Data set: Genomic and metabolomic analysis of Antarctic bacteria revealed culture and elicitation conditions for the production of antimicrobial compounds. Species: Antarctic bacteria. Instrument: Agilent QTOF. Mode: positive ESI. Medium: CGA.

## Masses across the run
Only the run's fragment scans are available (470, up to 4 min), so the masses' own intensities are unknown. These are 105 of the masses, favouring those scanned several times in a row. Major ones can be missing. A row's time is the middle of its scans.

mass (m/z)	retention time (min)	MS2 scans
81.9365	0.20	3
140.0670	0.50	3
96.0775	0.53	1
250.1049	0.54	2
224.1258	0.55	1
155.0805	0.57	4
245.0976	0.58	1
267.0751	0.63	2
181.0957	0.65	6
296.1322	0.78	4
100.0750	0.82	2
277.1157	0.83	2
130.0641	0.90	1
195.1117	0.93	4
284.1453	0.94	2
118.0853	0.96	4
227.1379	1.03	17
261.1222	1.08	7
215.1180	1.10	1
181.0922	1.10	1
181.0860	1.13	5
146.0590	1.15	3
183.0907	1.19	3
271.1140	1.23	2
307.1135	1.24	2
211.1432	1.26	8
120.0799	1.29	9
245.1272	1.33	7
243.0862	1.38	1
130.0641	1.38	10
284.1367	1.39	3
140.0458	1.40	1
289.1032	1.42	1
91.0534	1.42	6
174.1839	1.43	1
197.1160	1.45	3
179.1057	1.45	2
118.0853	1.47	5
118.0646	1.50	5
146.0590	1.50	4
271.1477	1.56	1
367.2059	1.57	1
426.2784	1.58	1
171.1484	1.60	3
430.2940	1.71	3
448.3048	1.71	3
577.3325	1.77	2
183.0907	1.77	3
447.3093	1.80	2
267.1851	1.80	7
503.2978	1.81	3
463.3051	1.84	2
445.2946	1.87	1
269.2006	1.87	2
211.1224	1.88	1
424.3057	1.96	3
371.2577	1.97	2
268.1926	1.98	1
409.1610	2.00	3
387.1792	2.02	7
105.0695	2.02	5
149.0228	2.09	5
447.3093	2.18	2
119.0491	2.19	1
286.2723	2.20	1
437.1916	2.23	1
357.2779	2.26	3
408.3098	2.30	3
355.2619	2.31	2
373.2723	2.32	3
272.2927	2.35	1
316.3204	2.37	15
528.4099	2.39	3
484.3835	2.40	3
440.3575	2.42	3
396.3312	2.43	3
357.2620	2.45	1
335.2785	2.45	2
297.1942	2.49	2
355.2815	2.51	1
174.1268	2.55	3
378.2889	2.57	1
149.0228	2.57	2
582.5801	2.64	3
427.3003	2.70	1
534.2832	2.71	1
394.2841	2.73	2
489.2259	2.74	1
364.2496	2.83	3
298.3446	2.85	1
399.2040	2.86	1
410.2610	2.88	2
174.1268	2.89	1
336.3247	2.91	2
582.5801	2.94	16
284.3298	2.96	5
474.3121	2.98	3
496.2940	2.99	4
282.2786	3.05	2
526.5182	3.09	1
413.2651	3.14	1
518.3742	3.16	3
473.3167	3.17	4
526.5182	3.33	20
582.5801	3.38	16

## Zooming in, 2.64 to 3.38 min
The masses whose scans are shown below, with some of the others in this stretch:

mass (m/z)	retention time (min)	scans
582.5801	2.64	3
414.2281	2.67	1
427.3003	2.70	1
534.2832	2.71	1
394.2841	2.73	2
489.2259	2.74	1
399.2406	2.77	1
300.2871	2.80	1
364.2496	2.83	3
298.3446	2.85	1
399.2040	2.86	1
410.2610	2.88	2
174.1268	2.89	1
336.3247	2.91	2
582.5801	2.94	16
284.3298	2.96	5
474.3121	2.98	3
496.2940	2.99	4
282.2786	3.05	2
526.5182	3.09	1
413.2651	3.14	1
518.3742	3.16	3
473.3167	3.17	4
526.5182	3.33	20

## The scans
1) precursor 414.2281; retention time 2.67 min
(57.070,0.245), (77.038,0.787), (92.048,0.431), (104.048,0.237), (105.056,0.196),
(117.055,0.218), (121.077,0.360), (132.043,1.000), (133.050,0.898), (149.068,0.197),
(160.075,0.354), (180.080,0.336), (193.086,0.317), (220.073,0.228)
By mass alone: 57.070 C4H9+. Formula: undetermined. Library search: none.

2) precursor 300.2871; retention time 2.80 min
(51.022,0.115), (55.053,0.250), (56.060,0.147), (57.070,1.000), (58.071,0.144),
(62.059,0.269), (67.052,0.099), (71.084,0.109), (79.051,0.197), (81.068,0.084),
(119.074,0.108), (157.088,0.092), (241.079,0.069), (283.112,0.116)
C18H38NO2+; most likely C18H37NO2 as [M+H]+. No structure assigned. (p = 0.89).
Annotated peaks:
  51.022: C4H3+
  55.053: C4H7+
  57.070: C4H9+
  62.059: C2H8NO+
  71.084: C5H11+
  81.068: C6H9+

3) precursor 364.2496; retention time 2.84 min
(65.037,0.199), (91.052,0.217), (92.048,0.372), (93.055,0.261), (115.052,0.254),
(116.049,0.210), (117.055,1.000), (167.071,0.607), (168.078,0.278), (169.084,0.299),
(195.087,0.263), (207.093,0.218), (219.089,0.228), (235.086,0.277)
Ranked ion formulas (unconfirmed): C18H38NO4S+, score 0.47. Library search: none.

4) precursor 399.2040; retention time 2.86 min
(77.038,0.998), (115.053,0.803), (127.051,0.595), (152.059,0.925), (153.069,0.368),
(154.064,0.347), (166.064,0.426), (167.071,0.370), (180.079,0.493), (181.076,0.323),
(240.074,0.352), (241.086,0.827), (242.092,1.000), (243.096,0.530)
Formula: undetermined. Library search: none.

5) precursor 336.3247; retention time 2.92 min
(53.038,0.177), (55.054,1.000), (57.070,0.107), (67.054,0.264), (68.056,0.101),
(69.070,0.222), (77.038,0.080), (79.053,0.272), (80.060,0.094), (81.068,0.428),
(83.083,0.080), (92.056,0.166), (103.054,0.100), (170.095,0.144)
Composition C22H42NO+; not identified further. (p = 0.94).
Annotated peaks:
  53.038: C4H5+
  55.054: C4H7+
  57.070: C4H9+
  67.054: C5H7+
  69.070: C5H9+
  77.038: C6H5+
  79.053: C6H7+
  81.068: C6H9+
  103.054: C8H7+

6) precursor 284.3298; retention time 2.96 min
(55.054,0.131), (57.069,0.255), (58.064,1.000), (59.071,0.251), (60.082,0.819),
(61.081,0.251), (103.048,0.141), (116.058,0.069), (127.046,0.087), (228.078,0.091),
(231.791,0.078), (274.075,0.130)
Composition C19H42N+; not identified further. A better scan would help confirm this.

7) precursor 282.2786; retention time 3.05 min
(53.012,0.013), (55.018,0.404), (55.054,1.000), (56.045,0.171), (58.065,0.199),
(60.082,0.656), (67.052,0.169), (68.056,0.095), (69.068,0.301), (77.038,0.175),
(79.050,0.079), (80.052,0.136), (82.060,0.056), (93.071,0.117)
Composition C18H36NO+; not identified further. May be an in-source fragment. (p = 1.00).
Annotated peaks:
  55.018: C3H3O+
  55.054: C4H7+
  58.065: C3H8N+
  60.082: C3H10N+
  77.038: C6H5+

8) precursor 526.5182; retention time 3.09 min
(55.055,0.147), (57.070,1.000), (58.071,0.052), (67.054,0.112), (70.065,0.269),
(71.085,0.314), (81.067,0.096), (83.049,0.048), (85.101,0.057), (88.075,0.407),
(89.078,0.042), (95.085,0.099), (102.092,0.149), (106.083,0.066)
Composition C33H68NO3+; not identified further. (p = 0.96).
Annotated peaks:
  55.055: C4H7+
  57.070: C4H9+
  67.054: C5H7+
  71.085: C5H11+
  83.049: C5H7O+
  85.101: C6H13+
  95.085: C7H11+

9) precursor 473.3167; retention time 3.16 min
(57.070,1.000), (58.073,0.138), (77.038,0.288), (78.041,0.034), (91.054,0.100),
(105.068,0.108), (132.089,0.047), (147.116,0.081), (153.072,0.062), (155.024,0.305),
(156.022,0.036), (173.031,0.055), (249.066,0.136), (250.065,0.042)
Composition C29H46O3P+; not identified further. (p = 0.98).
Annotated peaks:
  57.070: C4H9+
  77.038: C6H5+
  91.054: C7H7+
  147.116: C11H15+
  249.066: C13H14O3P+

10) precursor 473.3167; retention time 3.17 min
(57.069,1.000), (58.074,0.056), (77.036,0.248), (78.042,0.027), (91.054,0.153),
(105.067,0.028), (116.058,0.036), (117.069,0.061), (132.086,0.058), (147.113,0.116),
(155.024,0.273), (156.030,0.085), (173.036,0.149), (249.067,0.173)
Composition C29H46O3P+; not identified further. (p = 0.98). Likely class: Benzene and substituted derivatives.
Annotated peaks:
  57.069: C4H9+
  91.054: C7H7+
  117.069: C9H9+
  173.036: C7H10O3P+

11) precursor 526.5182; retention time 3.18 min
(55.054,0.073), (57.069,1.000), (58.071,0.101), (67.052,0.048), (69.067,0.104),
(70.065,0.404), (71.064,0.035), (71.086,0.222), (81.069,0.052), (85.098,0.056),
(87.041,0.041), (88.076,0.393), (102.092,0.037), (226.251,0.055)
Composition C33H68NO3+; not identified further. (p = 0.96).
Annotated peaks:
  55.054: C4H7+
  57.069: C4H9+
  71.086: C5H11+
  81.069: C6H9+
  226.251: C15H32N+

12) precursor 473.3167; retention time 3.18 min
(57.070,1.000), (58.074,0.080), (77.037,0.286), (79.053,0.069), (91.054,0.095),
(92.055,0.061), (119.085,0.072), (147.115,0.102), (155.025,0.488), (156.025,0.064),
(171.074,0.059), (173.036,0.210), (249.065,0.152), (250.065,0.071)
C29H46O3P+; most likely C29H45O3P as [M+H]+. No structure assigned. (p = 0.95).
Annotated peaks:
  57.070: C4H9+
  77.037: C6H5+
  79.053: C6H7+
  91.054: C7H7+
  119.085: C9H11+
  147.115: C11H15+
  249.065: C13H14O3P+

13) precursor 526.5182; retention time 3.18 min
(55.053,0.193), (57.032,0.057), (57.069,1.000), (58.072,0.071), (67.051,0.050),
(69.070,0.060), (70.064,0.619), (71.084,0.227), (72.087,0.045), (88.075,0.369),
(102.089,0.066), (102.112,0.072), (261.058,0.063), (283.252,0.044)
Composition C33H68NO3+; not identified further. (p = 0.96).
Annotated peaks:
  55.053: C4H7+
  57.069: C4H9+
  69.070: C5H9+
  71.084: C5H11+

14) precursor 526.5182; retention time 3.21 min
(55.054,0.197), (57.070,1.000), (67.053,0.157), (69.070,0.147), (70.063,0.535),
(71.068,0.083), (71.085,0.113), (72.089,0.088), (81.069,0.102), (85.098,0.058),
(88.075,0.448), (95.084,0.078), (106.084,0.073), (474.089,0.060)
Composition C33H68NO3+; not identified further. (p = 0.96).
Annotated peaks:
  55.054: C4H7+
  57.070: C4H9+
  67.053: C5H7+
  69.070: C5H9+
  71.085: C5H11+
  81.069: C6H9+
  95.084: C7H11+

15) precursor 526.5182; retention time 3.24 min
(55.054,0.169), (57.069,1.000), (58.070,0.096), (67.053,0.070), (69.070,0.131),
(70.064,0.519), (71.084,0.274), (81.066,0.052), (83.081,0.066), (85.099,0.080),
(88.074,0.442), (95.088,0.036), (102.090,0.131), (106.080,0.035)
Composition C33H68NO3+; not identified further. (p = 0.96).
Annotated peaks:
  55.054: C4H7+
  57.069: C4H9+
  67.053: C5H7+
  69.070: C5H9+
  71.084: C5H11+

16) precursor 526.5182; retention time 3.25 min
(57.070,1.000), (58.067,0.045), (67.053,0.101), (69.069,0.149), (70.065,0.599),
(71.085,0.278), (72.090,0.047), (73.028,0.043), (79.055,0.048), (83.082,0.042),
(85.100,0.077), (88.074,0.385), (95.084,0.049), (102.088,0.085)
Composition C33H68NO3+; not identified further. (p = 0.96).
Annotated peaks:
  57.070: C4H9+
  67.053: C5H7+
  69.069: C5H9+
  71.085: C5H11+
  73.028: C3H5O2+
  79.055: C6H7+
  85.100: C6H13+

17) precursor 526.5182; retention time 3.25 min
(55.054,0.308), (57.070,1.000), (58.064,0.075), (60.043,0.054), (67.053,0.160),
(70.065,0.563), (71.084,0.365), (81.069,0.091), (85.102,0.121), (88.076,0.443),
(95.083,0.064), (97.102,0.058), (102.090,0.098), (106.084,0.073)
Composition C33H68NO3+; not identified further. (p = 0.96).
Annotated peaks:
  55.054: C4H7+
  57.070: C4H9+
  67.053: C5H7+
  71.084: C5H11+
  81.069: C6H9+
  85.102: C6H13+
  97.102: C7H13+

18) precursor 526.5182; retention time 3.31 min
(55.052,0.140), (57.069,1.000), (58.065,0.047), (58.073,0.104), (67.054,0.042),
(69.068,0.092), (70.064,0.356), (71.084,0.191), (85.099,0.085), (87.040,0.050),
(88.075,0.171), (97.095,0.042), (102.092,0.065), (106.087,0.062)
Composition C33H68NO3+; not identified further. (p = 0.96).
Annotated peaks:
  55.052: C4H7+
  57.069: C4H9+
  67.054: C5H7+
  69.068: C5H9+
  71.084: C5H11+

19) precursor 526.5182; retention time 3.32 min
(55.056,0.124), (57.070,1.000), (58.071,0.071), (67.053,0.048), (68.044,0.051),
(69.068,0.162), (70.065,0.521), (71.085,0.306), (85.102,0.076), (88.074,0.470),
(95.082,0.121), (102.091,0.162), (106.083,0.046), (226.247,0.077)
Composition C33H68NO3+; not identified further. (p = 0.96).
Annotated peaks:
  57.070: C4H9+
  67.053: C5H7+
  71.085: C5H11+
  85.102: C6H13+

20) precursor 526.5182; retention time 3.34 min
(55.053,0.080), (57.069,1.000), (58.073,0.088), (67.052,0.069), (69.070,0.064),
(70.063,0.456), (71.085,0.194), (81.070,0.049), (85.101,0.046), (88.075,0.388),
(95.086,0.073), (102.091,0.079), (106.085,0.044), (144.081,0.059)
Composition C33H68NO3+; not identified further. (p = 0.96).
Annotated peaks:
  55.053: C4H7+
  57.069: C4H9+
  67.052: C5H7+
  69.070: C5H9+
  71.085: C5H11+
  81.070: C6H9+
  85.101: C6H13+
  95.086: C7H11+

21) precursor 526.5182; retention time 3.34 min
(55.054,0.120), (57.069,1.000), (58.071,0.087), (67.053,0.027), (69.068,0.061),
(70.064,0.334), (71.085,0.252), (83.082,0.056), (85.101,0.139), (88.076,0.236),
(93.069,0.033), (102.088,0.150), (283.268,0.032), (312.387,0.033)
Composition C33H68NO3+; not identified further. (p = 0.96).
Annotated peaks:
  55.054: C4H7+
  57.069: C4H9+
  71.085: C5H11+
  85.101: C6H13+

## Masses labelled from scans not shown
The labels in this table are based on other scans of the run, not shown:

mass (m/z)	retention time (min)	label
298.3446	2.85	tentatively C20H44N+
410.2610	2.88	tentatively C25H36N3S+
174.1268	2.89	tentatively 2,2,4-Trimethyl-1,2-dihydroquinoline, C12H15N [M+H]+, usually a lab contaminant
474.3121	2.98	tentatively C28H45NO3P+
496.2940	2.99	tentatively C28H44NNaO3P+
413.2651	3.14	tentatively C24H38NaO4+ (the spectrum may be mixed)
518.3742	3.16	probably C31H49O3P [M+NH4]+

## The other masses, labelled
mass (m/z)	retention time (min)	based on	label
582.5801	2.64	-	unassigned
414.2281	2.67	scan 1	unassigned
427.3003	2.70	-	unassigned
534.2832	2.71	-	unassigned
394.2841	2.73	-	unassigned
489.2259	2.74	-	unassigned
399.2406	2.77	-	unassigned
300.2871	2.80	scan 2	probably C18H37NO2 [M+H]+
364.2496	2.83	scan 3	unassigned
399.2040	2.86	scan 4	unassigned
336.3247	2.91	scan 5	C22H42NO+
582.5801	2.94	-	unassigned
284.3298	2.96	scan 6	probably C19H42N+
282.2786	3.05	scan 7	C18H36NO+
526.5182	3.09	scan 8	C33H68NO3+
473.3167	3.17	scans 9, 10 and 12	probably C29H45O3P [M+H]+
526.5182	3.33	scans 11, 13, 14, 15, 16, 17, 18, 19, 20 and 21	C33H68NO3+